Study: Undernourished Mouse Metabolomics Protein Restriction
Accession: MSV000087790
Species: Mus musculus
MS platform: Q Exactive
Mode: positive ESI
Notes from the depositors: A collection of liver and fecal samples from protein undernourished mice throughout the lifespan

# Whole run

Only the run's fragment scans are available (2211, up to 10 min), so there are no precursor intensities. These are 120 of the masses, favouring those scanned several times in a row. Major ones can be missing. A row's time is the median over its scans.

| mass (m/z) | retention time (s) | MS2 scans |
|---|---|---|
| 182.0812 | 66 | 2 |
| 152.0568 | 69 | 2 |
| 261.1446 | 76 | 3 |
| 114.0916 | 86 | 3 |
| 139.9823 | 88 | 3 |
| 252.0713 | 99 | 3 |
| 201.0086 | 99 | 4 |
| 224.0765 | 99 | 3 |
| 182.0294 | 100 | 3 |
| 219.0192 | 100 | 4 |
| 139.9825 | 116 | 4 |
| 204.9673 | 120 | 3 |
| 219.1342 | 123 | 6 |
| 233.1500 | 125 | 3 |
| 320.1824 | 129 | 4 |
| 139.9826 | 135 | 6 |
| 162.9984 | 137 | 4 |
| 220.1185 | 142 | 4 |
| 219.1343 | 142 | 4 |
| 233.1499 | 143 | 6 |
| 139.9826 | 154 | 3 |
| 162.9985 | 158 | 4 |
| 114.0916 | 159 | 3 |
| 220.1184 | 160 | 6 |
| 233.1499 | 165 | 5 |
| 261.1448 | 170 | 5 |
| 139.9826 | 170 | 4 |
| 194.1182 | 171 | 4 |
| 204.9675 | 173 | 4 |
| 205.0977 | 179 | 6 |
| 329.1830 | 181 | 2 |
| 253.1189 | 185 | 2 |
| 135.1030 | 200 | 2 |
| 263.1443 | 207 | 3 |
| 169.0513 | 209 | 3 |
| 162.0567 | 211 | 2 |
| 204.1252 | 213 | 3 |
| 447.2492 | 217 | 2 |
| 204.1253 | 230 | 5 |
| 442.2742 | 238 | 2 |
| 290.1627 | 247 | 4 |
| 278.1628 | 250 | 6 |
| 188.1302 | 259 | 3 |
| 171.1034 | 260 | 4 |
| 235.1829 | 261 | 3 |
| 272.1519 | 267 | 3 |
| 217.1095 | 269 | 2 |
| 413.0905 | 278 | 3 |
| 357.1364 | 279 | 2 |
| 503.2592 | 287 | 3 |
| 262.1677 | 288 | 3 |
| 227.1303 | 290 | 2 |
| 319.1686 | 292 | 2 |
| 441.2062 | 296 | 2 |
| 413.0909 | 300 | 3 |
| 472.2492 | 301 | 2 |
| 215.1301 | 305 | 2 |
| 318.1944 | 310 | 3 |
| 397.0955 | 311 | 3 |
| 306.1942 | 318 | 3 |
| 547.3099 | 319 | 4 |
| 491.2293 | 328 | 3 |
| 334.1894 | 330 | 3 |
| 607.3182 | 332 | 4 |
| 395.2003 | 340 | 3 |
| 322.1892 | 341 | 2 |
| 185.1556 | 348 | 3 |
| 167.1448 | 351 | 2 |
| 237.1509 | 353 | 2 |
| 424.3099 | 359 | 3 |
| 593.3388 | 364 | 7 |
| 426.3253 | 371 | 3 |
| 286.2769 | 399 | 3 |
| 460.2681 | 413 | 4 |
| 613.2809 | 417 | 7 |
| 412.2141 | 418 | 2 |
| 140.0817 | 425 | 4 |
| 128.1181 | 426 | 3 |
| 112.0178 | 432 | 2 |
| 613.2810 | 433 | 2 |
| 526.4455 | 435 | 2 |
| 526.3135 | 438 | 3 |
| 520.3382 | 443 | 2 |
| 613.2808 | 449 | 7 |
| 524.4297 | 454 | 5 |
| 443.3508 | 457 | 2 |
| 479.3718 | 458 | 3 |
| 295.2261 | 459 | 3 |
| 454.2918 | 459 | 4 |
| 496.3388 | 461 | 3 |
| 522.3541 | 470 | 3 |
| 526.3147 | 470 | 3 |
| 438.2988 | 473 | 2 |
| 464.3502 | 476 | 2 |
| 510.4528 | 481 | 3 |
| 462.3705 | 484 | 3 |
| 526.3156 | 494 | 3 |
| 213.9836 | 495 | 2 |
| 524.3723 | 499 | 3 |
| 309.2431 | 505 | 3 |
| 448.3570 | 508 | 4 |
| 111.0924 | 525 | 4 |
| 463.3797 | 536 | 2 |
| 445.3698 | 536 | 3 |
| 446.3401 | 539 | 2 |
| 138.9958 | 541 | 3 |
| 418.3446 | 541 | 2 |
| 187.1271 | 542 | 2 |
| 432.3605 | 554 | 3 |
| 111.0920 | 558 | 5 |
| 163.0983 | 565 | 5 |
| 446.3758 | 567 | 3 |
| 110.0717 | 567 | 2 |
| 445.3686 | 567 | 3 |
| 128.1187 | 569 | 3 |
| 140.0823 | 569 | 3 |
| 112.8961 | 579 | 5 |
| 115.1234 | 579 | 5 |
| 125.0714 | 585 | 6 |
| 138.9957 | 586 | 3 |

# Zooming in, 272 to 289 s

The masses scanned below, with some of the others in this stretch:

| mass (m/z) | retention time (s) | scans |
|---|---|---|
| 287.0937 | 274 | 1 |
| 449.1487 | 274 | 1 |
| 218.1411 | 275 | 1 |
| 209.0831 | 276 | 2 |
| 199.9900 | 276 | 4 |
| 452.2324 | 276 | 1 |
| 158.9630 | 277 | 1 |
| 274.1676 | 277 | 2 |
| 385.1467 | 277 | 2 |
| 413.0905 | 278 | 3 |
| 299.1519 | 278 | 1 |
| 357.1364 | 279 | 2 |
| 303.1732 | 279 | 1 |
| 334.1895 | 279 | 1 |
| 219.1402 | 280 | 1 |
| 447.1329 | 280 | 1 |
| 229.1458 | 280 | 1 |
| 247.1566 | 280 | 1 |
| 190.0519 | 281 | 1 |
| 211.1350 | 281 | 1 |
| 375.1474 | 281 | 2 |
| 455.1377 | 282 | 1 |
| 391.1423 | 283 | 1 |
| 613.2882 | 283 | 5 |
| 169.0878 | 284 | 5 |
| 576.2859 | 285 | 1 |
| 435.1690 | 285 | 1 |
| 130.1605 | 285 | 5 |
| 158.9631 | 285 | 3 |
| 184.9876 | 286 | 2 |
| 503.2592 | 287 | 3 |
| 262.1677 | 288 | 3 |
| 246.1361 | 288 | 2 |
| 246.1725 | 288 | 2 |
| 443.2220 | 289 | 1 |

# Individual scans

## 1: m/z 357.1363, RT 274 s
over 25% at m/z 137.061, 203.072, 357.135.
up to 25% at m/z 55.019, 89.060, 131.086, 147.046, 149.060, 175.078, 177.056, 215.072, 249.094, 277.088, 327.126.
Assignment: Composition C20H21O6+; not identified further. A better scan would help confirm this. Confidence 0.90.
Assigned peaks:
  357.135: precursor
  327.126: C19H19O5+ loss of CH2O
  277.088: C18H13O3+
  215.072: C13H11O3+
  203.072: C12H11O3+
  177.056: C10H9O3+
  175.078: C11H11O2+
  149.060: C9H9O2+
  147.046: C9H7O2+
  137.061: C8H9O2+
  131.086: C10H11+
  89.060: C4H9O2+
  55.019: C3H3O+
Structure candidates, most likely first:
  Balanophonin, COc1cc(C2Oc3c(OC)cc(C=CC=O)cc3C2CO)ccc1O as [M+H]+, p=15%
  Erythro-Guaiacylglycerol-beta-coniferyl aldehyde ether, COc1cc(C(O)C(CO)Oc2ccc(C=CC=O)cc2OC)ccc1O as [M+H-H2O]+, p=8%
  COc1cc(C2Oc3cc(C=CCO)cc(OC)c3OC2CO)ccc1O as [M+H-H2O]+, p=3%
  none of these, p=74%

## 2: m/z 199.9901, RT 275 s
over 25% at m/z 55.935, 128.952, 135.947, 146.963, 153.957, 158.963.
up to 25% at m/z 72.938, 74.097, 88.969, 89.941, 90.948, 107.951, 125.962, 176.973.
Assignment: Reads as inorganic or metal-containing ion. Confidence 0.80.

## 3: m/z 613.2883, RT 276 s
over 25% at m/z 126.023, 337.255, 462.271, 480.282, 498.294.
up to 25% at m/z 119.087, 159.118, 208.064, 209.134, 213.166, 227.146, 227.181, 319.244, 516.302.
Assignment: [M+NH4]+ of C26H45NO10S2; a weak lead is 3-Sulfocholyltaurine, CC(CCC(=O)NCCS(=O)(=O)O)C1CCC2C3C(O)CC4CC(OS(=O)(=O)O)CCC4(C)C3CC(O)C12C or something close to it. Confidence 0.52. Likely class: Steroids and steroid derivatives.
Assigned peaks:
  516.302: C26H46NO7S+ loss of H3NO3S
  498.294: C23H48NO6S2+
  208.064: C7H14NO4S+
  159.118: C12H15+
  126.023: C2H8NO3S+
  119.087: C9H11+
Structure candidates for C26H45NO10S2 [M+NH4]+, most likely first:
  3-Sulfocholyltaurine, CC(CCC(=O)NCCS(=O)(=O)O)C1CCC2C3C(O)CC4CC(OS(=O)(=O)O)CCC4(C)C3CC(O)C12C, p=26%
  CC(CCC(=O)NCCS(=O)(=O)O)C1CCC2C3C(OS(=O)(=O)O)CC4CC(O)CCC4(C)C3CC(O)C12C, p=16%
  none of these, p=58%

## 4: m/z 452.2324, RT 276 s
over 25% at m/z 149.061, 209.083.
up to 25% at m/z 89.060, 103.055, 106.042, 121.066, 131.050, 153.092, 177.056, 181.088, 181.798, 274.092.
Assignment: Ion C23H34NO8+, likely [M+NH4]+ of C23H30O8; structure open. Confidence 0.96.
Assigned peaks:
  274.092: C11H16NO7+
  209.083: C11H13O4+
  181.088: C10H13O3+
  177.056: C10H9O3+
  153.092: C9H13O2+
  149.061: C9H9O2+
  131.050: C9H7O+
  121.066: C8H9O+
  103.055: C8H7+
  89.060: C4H9O2+
Structure candidates for C23H30O8 [M+NH4]+, most likely first:
  Myristicanol A, COc1cc(C(O)C(C)Oc2c(OC)cc(C=CCO)cc2OC)cc(OC)c1OC, p=15%
  COc1cc(C(OC)C(C)Oc2c(OC)cc(C=CCO)cc2OC)cc(OC)c1O (in silico), p=8%
  none of these, p=77%

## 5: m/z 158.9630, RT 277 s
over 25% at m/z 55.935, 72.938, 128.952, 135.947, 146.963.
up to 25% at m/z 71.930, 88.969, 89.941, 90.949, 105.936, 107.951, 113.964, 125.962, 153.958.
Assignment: Reads as salt cluster ion. Confidence 0.80.

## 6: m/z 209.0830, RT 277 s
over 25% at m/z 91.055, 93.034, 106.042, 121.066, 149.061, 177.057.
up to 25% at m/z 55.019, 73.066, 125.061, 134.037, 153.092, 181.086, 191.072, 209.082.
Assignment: Composition C11H13O4+; not identified further. Confidence 1.00.
Assigned peaks:
  209.082: precursor
  191.072: C11H11O3+ loss of H2O
  181.086: C10H13O3+ loss of CO
  177.057: C10H9O3+ loss of CH4O
  153.092: C9H13O2+ loss of C2O2
  149.061: C9H9O2+ loss of C2H4O2
  125.061: C7H9O2+ loss of C4H4O2
  121.066: C8H9O+ loss of C3H4O3
  93.034: C6H5O+
  91.055: C7H7+
  73.066: C4H9O+
  55.019: C3H3O+

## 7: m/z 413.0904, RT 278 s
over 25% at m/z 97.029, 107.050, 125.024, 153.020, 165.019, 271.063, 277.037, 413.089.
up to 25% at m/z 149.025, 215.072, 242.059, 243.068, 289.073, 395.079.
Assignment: Ion C21H17O9+, likely [M+H]+ of C21H16O9; structure open. Confidence 0.95.
Assigned peaks:
  413.089: precursor
  395.079: C21H15O8+ loss of H2O
  289.073: C15H13O6+
  277.037: C13H9O7+
  271.063: C15H11O5+
  243.068: C14H11O4+
  215.072: C13H11O3+
  165.019: C8H5O4+
  153.020: C7H5O4+
  149.025: C8H5O3+
  125.024: C6H5O3+
  107.050: C7H7O+
  97.029: C5H5O2+

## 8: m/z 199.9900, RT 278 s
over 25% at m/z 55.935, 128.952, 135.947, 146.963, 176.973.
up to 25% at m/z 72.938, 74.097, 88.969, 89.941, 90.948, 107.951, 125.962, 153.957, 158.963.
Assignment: Reads as inorganic or metal-containing ion. Confidence 0.80.

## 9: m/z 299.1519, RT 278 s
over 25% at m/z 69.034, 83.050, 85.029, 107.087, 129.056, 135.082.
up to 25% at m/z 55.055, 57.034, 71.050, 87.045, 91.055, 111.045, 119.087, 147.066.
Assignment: Ion C15H23O6+, likely [M+H]+ of C15H22O6; structure open. Confidence 0.93.
Assigned peaks:
  147.066: C6H11O4+
  135.082: C9H11O+
  129.056: C6H9O3+
  119.087: C9H11+
  111.045: C6H7O2+
  107.087: C8H11+
  91.055: C7H7+
  87.045: C4H7O2+
  85.029: C4H5O2+
  83.050: C5H7O+
  71.050: C4H7O+
  69.034: C4H5O+
  57.034: C3H5O+
  55.055: C4H7+
Structure candidates for C15H22O6 [M+H]+, most likely first:
  Cc1ccc(C2OC(CO)C(O)C(C(O)CO)O2)cc1C, p=11%
  none of these, p=89%

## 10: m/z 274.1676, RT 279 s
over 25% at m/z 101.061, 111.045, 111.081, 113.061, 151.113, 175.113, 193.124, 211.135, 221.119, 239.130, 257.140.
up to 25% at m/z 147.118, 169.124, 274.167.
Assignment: Ion C13H24NO5+, likely [M+NH4]+ of C13H20O5; structure open. Confidence 0.99.
Assigned peaks:
  274.167: precursor
  257.140: C13H21O5+ loss of NH3
  239.130: C13H19O4+ loss of H2O + NH3
  221.119: C13H17O3+ loss of 2 H2O + NH3
  211.135: C12H19O3+ loss of CH5NO2
  193.124: C12H17O2+
  175.113: C12H15O+
  169.124: C10H17O2+
  151.113: C10H15O+
  147.118: C11H15+
  113.061: C6H9O2+
  111.081: C7H11O+
  111.045: C6H7O2+
  101.061: C5H9O2+
Structure candidates for C13H20O5 [M+NH4]+, most likely first:
  CC1CC(C)(C2OC(=O)C(C)C(O)C2C)OC1=O, p=37%
  CC(=O)C1(C)CC2(O)CC(C)(C(C)=O)OC2(C)O1, p=8%
  none of these, p=55%

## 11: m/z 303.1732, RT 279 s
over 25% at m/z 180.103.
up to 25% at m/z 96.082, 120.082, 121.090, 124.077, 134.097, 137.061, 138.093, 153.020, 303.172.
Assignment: Tentative formulas, best first: C17H23N2O3+ 0.13.

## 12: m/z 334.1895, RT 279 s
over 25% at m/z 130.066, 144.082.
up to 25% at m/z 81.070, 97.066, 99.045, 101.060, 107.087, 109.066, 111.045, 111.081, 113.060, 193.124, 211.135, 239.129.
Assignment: Fragments with one fitting formula: 107.087 C8H11+, 81.070 C6H9+.

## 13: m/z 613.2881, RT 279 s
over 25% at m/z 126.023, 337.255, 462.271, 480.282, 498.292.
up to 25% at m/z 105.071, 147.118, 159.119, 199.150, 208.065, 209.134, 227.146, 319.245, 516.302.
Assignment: [M+NH4]+ of C26H45NO10S2; a weak lead is 3-Sulfocholyltaurine, CC(CCC(=O)NCCS(=O)(=O)O)C1CCC2C3C(O)CC4CC(OS(=O)(=O)O)CCC4(C)C3CC(O)C12C or something close to it. Confidence 0.52.
Assigned peaks:
  516.302: C26H46NO7S+ loss of H3NO3S
  498.292: C23H48NO6S2+
  208.065: C7H14NO4S+
  147.118: C11H15+
  126.023: C2H8NO3S+
  105.071: C8H9+
Structure candidates for C26H45NO10S2 [M+NH4]+, most likely first:
  3-Sulfocholyltaurine, CC(CCC(=O)NCCS(=O)(=O)O)C1CCC2C3C(O)CC4CC(OS(=O)(=O)O)CCC4(C)C3CC(O)C12C, p=26%
  CC(CCC(=O)NCCS(=O)(=O)O)C1CCC2C3C(OS(=O)(=O)O)CC4CC(O)CCC4(C)C3CC(O)C12C, p=16%
  none of these, p=58%

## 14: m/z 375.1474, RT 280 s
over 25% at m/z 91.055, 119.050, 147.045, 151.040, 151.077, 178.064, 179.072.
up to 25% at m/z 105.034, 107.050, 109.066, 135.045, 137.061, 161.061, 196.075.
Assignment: Ion C20H23O7+, likely [M+H]+ of C20H22O7; structure open. Confidence 0.88.
Assigned peaks:
  179.072: C10H11O3+
  161.061: C10H9O2+
  151.077: C9H11O2+
  151.040: C8H7O3+
  147.045: C9H7O2+
  137.061: C8H9O2+
  135.045: C8H7O2+
  119.050: C8H7O+
  109.066: C7H9O+
  107.050: C7H7O+
  105.034: C7H5O+
  91.055: C7H7+

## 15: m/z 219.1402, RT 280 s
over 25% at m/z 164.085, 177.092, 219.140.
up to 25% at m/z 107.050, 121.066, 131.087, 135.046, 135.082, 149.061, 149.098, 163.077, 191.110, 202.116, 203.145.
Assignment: Ion formula probably C14H19O2+. A better scan would help confirm this. Confidence 0.90.
Assigned peaks:
  219.140: precursor
  177.092: C11H13O2+ loss of C3H6
  163.077: C10H11O2+ loss of C4H8
  149.098: C10H13O+ loss of C4H6O
  149.061: C9H9O2+ loss of C5H10
  135.082: C9H11O+ loss of C5H8O
  135.046: C8H7O2+ loss of C6H12
  131.087: C10H11+ loss of C4H8O2
  121.066: C8H9O+ loss of C6H10O
  107.050: C7H7O+
Structure candidates for C14H18O2 [M+H]+, most likely first:
  2,2,7,7-tetramethyl-3,6-dihydrofuro[3,2-g][1]benzofuran, CC1(C)Cc2ccc3c(c2O1)OC(C)(C)C3, p=10%
  3,8-dimethyl-2,3,4,7,8,9-hexahydropyrano[2,3-g]chromene, CC1COc2cc3c(cc2C1)OCC(C)C3, p=4%
  2,2-dimethyl-7-(2-methylprop-2-enoxy)-3H-1-benzofuran, C=C(C)COc1cccc2c1OC(C)(C)C2, p=3%
  none of these, p=83%

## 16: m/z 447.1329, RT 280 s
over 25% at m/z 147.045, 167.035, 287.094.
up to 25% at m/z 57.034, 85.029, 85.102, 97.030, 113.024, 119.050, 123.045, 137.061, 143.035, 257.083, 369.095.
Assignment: Ion C22H23O10+, likely [M+H]+ of C22H22O10; structure open. Confidence 0.99. Likely class: Flavonoids.
Assigned peaks:
  287.094: C16H15O5+
  167.035: C8H7O4+
  147.045: C9H7O2+
  119.050: C8H7O+
  85.029: C4H5O2+

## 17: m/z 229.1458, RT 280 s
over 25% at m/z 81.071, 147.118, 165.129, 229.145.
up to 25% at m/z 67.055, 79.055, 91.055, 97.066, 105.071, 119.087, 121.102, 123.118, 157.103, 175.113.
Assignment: Composition C12H21O4+; not identified further. A better scan would help confirm this. Confidence 0.98.
Assigned peaks:
  229.145: precursor
  175.113: C12H15O+ loss of 3 H2O
  165.129: C11H17O+ loss of CH2O2 + H2O
  157.103: C12H13+
  147.118: C11H15+
  123.118: C9H15+
  121.102: C9H13+
  119.087: C9H11+
  105.071: C8H9+
  97.066: C6H9O+
  91.055: C7H7+
  81.071: C6H9+
  79.055: C6H7+
  67.055: C5H7+

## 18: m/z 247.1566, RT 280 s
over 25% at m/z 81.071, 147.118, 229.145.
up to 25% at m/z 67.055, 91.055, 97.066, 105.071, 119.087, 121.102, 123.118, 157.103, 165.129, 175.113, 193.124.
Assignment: Ion C12H23O5+, likely [M+H]+ of C12H22O5; structure open. Confidence 0.99.
Assigned peaks:
  229.145: C12H21O4+ loss of H2O
  193.124: C12H17O2+ loss of 3 H2O
  175.113: C12H15O+
  165.129: C11H17O+
  157.103: C12H13+
  147.118: C11H15+
  123.118: C9H15+
  121.102: C9H13+
  119.087: C9H11+
  105.071: C8H9+
  97.066: C6H9O+
  91.055: C7H7+
  81.071: C6H9+
  67.055: C5H7+

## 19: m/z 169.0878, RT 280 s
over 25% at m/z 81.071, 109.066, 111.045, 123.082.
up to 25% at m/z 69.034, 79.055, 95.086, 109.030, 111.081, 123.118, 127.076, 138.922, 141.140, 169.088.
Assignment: Ion C9H13O3+, likely [M+H]+ of C9H12O3; structure open. A better scan would help confirm this. Confidence 0.70.
Assigned peaks:
  169.088: precursor
  127.076: C7H11O2+ loss of C2H2O
  123.082: C8H11O+ loss of CH2O2
  111.081: C7H11O+ loss of C2H2O2
  111.045: C6H7O2+ loss of C3H6O
  109.066: C7H9O+ loss of C2H4O2
  109.030: C6H5O2+ loss of C3H8O
  95.086: C7H11+ loss of C2H2O3
  81.071: C6H9+ loss of C3H4O3
  79.055: C6H7+ loss of C3H6O3
  69.034: C4H5O+
Structure candidates for C9H12O3 [M+H]+, most likely first:
  3-methyl-2-(3-oxobutyl)-2H-furan-5-one, CC(=O)CCC1OC(=O)C=C1C, p=22%
  3,5-dimethyl-5-(2-oxopropyl)furan-2-one, CC(=O)CC1(C)C=C(C)C(=O)O1, p=12%
  CC(=O)CCC1=C(C)COC1=O (in silico), p=4%
  none of these, p=62%

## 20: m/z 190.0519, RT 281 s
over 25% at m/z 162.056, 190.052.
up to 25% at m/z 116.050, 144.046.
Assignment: Tentatively Kynurenic acid, O=C(O)c1cc(=O)c2ccccc2[nH]1 (C10H7NO3, [M+H]+). A better scan would help confirm this. Confidence 0.60.
Assigned peaks:
  190.052: precursor
  162.056: C9H8NO2+ loss of CO
  144.046: C9H6NO+ loss of CH2O2
  116.050: C8H6N+ loss of C2H2O3
Structure candidates for C10H7NO3 [M+H]+, most likely first:
  Kynurenic acid, O=C(O)c1cc(=O)c2ccccc2[nH]1, p=60%
  8-hydroxy-2-quinolinecarboxylic acid, O=C(O)c1ccc2cccc(O)c2n1, p=4%
  none of these, p=36%

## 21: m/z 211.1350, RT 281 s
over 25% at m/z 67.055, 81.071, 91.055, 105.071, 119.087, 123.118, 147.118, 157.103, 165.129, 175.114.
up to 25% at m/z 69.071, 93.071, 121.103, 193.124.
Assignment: Comes out with scan 18, and together they fit one molecule, C12H22O5, as [M+H]+ there and [M+H-2H2O]+ here. That would make the ion C12H19O3+.
Assigned peaks:
  193.124: C12H17O2+ loss of H2O
  175.114: C12H15O+ loss of 2 H2O
  165.129: C11H17O+ loss of CH2O2
  157.103: C12H13+ loss of 3 H2O
  147.118: C11H15+ loss of CH2O2 + H2O
  123.118: C9H15+ loss of C3H4O3
  121.103: C9H13+ loss of C3H6O3
  119.087: C9H11+ loss of C3H8O3
  105.071: C8H9+
  93.071: C7H9+
  91.055: C7H7+
  81.071: C6H9+
  69.071: C5H9+
  67.055: C5H7+

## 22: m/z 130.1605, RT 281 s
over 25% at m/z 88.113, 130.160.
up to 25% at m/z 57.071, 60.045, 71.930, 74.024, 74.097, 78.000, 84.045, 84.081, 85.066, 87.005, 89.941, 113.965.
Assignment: Composition C8H20N+; not identified further. A better scan would help confirm this. Confidence 0.98.
Assigned peaks:
  130.160: precursor
  88.113: C5H14N+ loss of C3H6
  74.097: C4H12N+ loss of C4H8
  57.071: C4H9+ loss of C4H11N

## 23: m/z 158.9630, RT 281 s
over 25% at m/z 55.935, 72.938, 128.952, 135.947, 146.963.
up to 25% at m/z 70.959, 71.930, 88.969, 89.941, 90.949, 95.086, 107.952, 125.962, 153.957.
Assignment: Reads as salt cluster ion. Confidence 0.80.

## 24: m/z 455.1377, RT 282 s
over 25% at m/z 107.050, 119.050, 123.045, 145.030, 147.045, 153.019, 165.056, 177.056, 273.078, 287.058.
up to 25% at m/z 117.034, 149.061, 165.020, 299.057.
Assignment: Tentative formulas, best first: C24H23O9+ 0.12; C22H23N4O5S+ 0.10; C21H27O9S+ 0.09.

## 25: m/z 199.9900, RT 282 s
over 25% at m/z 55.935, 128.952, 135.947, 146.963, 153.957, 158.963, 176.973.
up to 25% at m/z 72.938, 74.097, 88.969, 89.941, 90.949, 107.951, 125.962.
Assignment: Reads as inorganic or metal-containing ion. Confidence 0.80.

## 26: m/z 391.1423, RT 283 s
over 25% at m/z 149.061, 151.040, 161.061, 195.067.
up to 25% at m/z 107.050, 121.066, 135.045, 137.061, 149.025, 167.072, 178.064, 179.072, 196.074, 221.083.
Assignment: Ion C20H23O8+, likely [M+H]+ of C20H22O8; structure open. Confidence 0.80.
Assigned peaks:
  221.083: C12H13O4+
  195.067: C10H11O4+
  179.072: C10H11O3+
  167.072: C9H11O3+
  161.061: C10H9O2+
  151.040: C8H7O3+
  149.061: C9H9O2+
  149.025: C8H5O3+
  137.061: C8H9O2+
  135.045: C8H7O2+
  121.066: C8H9O+
  107.050: C7H7O+

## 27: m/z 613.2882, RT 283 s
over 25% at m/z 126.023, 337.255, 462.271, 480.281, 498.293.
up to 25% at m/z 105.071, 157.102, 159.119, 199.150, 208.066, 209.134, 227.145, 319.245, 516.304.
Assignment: [M+NH4]+ of C26H45NO10S2; a weak lead is 3-Sulfocholyltaurine, CC(CCC(=O)NCCS(=O)(=O)O)C1CCC2C3C(O)CC4CC(OS(=O)(=O)O)CCC4(C)C3CC(O)C12C or something close to it. Confidence 0.52. Likely class: Steroids and steroid derivatives.
Assigned peaks:
  498.293: C23H48NO6S2+
  208.066: C7H14NO4S+
  157.102: C12H13+
  126.023: C2H8NO3S+
  105.071: C8H9+
Structure candidates for C26H45NO10S2 [M+NH4]+, most likely first:
  3-Sulfocholyltaurine, CC(CCC(=O)NCCS(=O)(=O)O)C1CCC2C3C(O)CC4CC(OS(=O)(=O)O)CCC4(C)C3CC(O)C12C, p=26%
  CC(CCC(=O)NCCS(=O)(=O)O)C1CCC2C3C(OS(=O)(=O)O)CC4CC(O)CCC4(C)C3CC(O)C12C, p=16%
  none of these, p=58%

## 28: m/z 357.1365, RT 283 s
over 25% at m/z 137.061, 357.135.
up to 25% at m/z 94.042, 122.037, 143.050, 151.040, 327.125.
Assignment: Neutral losses: CH2O to 327.125. Tentative formulas, best first: C20H22ClN2O2+ 0.33; C20H21O6+ 0.29; C17H25O6S+ 0.08.

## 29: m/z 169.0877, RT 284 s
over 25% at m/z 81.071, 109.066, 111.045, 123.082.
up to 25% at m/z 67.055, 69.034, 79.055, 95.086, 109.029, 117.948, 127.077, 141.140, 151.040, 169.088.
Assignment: Ion C9H13O3+, likely [M+H]+ of C9H12O3; structure open. A better scan would help confirm this. Confidence 0.89.
Assigned peaks:
  169.088: precursor
  127.077: C7H11O2+ loss of C2H2O
  123.082: C8H11O+ loss of CH2O2
  111.045: C6H7O2+ loss of C3H6O
  109.066: C7H9O+ loss of C2H4O2
  109.029: C6H5O2+ loss of C3H8O
  95.086: C7H11+ loss of C2H2O3
  81.071: C6H9+ loss of C3H4O3
  79.055: C6H7+ loss of C3H6O3
  69.034: C4H5O+
  67.055: C5H7+
Structure candidates for C9H12O3 [M+H]+, most likely first:
  3-methyl-2-(3-oxobutyl)-2H-furan-5-one, CC(=O)CCC1OC(=O)C=C1C, p=36%
  3,5-dimethyl-5-(2-oxopropyl)furan-2-one, CC(=O)CC1(C)C=C(C)C(=O)O1, p=9%
  CC(=O)CCC1=C(C)COC1=O (in silico), p=5%
  none of these, p=50%

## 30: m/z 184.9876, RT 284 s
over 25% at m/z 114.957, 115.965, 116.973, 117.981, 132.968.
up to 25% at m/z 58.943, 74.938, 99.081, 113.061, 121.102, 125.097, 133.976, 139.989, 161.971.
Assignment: Reads as inorganic or metal-containing ion. Confidence 0.80.

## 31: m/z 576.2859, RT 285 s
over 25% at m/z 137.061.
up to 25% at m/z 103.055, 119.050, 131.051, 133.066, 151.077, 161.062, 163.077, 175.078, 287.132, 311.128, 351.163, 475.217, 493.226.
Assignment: [M+NH4]+ of C30H38O10; a weak lead is COc1cc(CC(CO)C(CO)Cc2ccc(OC(CO)C(O)c3ccc(O)c(OC)c3)c(OC)c2)ccc1O or something close to it. A better scan would help confirm this. Confidence 0.51.
Assigned peaks:
  493.226: C29H33O7+
  475.217: C29H31O6+
  311.128: C19H19O4+
  175.078: C11H11O2+
  163.077: C10H11O2+
  161.062: C10H9O2+
  151.077: C9H11O2+
  137.061: C8H9O2+
  133.066: C9H9O+
  131.051: C9H7O+
  119.050: C8H7O+
  103.055: C8H7+
Structure candidates for C30H38O10 [M+NH4]+, most likely first:
  COc1cc(CC(CO)C(CO)Cc2ccc(OC(CO)C(O)c3ccc(O)c(OC)c3)c(OC)c2)ccc1O, p=30%
  none of these, p=70%

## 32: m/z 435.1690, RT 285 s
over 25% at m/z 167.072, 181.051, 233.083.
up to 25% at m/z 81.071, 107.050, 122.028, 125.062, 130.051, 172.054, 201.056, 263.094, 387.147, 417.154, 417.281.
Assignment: Ion C22H27O9+, likely [M+H]+ of C22H26O9; structure open. Confidence 0.96. Likely class: Furanoid lignans.
Assigned peaks:
  417.154: C22H25O8+ loss of H2O
  387.147: C21H23O7+ loss of CH4O2
  263.094: C14H15O5+
  233.083: C13H13O4+
  201.056: C12H9O3+
  181.051: C9H9O4+
  167.072: C9H11O3+
  125.062: C7H9O2+
  107.050: C7H7O+
  81.071: C6H9+
Structure candidates for C22H26O9 [M+H]+, most likely first:
  Ciwujiatone, COc1cc(C(=O)C2COC(c3cc(OC)c(O)c(OC)c3)C2CO)cc(OC)c1O, p=45%
  none of these, p=55%

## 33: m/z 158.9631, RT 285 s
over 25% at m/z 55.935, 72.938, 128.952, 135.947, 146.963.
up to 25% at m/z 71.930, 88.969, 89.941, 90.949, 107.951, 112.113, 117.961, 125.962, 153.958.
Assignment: Reads as salt cluster ion. Confidence 0.80.

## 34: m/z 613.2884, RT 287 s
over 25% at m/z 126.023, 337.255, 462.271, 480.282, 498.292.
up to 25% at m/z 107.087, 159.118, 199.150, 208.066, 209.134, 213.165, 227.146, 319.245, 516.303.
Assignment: [M+NH4]+ of C26H45NO10S2; a weak lead is 3-Sulfocholyltaurine, CC(CCC(=O)NCCS(=O)(=O)O)C1CCC2C3C(O)CC4CC(OS(=O)(=O)O)CCC4(C)C3CC(O)C12C or something close to it. Confidence 0.52. Likely class: Steroids and steroid derivatives.
Assigned peaks:
  516.303: C26H46NO7S+ loss of H3NO3S
  498.292: C23H48NO6S2+
  208.066: C7H14NO4S+
  159.118: C12H15+
  126.023: C2H8NO3S+
  107.087: C8H11+
Structure candidates for C26H45NO10S2 [M+NH4]+, most likely first:
  3-Sulfocholyltaurine, CC(CCC(=O)NCCS(=O)(=O)O)C1CCC2C3C(O)CC4CC(OS(=O)(=O)O)CCC4(C)C3CC(O)C12C, p=26%
  CC(CCC(=O)NCCS(=O)(=O)O)C1CCC2C3C(OS(=O)(=O)O)CC4CC(O)CCC4(C)C3CC(O)C12C, p=16%
  none of these, p=58%

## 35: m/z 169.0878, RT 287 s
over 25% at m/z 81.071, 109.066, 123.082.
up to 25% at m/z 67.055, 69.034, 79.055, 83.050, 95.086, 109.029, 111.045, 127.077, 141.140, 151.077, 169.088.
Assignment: Ion C9H13O3+, likely [M+H]+ of C9H12O3; structure open. A better scan would help confirm this. Confidence 0.76.
Assigned peaks:
  169.088: precursor
  151.077: C9H11O2+ loss of H2O
  127.077: C7H11O2+ loss of C2H2O
  123.082: C8H11O+ loss of CH2O2
  111.045: C6H7O2+ loss of C3H6O
  109.066: C7H9O+ loss of C2H4O2
  109.029: C6H5O2+ loss of C3H8O
  95.086: C7H11+ loss of C2H2O3
  83.050: C5H7O+ loss of C4H6O2
  81.071: C6H9+ loss of C3H4O3
  79.055: C6H7+ loss of C3H6O3
  69.034: C4H5O+
  67.055: C5H7+
Structure candidates for C9H12O3 [M+H]+, most likely first:
  3-methyl-2-(3-oxobutyl)-2H-furan-5-one, CC(=O)CCC1OC(=O)C=C1C, p=24%
  3,5-dimethyl-5-(2-oxopropyl)furan-2-one, CC(=O)CC1(C)C=C(C)C(=O)O1, p=13%
  CC(=O)CCC1=C(C)COC1=O (in silico), p=4%
  none of these, p=59%

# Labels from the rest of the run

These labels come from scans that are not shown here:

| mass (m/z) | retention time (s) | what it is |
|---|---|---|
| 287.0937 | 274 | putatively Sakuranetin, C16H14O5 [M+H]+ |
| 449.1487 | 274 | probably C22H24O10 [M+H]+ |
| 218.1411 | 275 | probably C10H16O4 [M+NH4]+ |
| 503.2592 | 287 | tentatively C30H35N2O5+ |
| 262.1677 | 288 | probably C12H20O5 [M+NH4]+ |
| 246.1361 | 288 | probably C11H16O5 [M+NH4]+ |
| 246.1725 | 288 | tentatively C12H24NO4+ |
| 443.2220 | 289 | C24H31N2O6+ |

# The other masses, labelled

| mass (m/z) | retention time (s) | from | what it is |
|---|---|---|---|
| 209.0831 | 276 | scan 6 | C11H13O4+ |
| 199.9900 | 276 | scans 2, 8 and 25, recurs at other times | probably an inorganic or metal-containing ion (perhaps background, or a peak's tail) |
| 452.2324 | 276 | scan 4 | probably C23H30O8 [M+NH4]+ |
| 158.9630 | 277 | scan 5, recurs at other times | probably a salt cluster ion (perhaps background, or a peak's tail) |
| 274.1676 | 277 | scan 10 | probably C13H20O5 [M+NH4]+ |
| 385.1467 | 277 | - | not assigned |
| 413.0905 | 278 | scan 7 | probably C21H16O9 [M+H]+ |
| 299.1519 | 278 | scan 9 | probably C15H22O6 [M+H]+ |
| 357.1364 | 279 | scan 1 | probably C20H21O6+ |
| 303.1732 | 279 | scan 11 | not assigned |
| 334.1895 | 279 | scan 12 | not assigned |
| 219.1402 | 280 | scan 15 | tentatively C14H19O2+ |
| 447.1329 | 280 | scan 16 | probably C22H22O10 [M+H]+ |
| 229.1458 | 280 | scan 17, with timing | probably [M+H-H2O]+ of the molecule that gives 247.1566 (C12H22O5) |
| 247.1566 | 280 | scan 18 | probably C12H22O5 [M+H]+ |
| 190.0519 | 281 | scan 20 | tentatively Kynurenic acid, C10H7NO3 [M+H]+ |
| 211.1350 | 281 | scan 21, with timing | probably [M+H-2H2O]+ of the molecule that gives 247.1566 (C12H22O5) |
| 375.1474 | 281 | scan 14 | probably C20H22O7 [M+H]+ |
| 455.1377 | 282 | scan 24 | not assigned |
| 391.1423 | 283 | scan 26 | probably C20H22O8 [M+H]+ |
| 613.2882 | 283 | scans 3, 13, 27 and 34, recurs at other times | tentatively 3-Sulfocholyltaurine or an isomer, C26H45NO10S2 [M+NH4]+ (perhaps background, or a peak's tail) |
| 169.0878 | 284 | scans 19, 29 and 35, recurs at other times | probably C9H12O3 [M+H]+ (perhaps background, or a peak's tail) |
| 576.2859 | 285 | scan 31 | tentatively COc1cc(CC(CO)C(CO)Cc2ccc(OC(CO)C(O)c3ccc(O)c(OC)c3)c(OC)c2)ccc1O or an isomer, C30H38O10 [M+NH4]+ |
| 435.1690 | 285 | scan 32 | probably C22H26O9 [M+H]+ |
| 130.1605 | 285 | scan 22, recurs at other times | probably C8H20N+ (perhaps background, or a peak's tail) |
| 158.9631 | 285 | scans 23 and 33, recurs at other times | probably a salt cluster ion (perhaps background, or a peak's tail) |
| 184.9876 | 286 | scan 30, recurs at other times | probably an inorganic or metal-containing ion (perhaps background, or a peak's tail) |

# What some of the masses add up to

- At 280 s, 3 masses probably come from one molecule, C12H22O5: 247.1566 [M+H]+, 229.1458 [M+H-H2O]+ and 211.1350 [M+H-2H2O]+.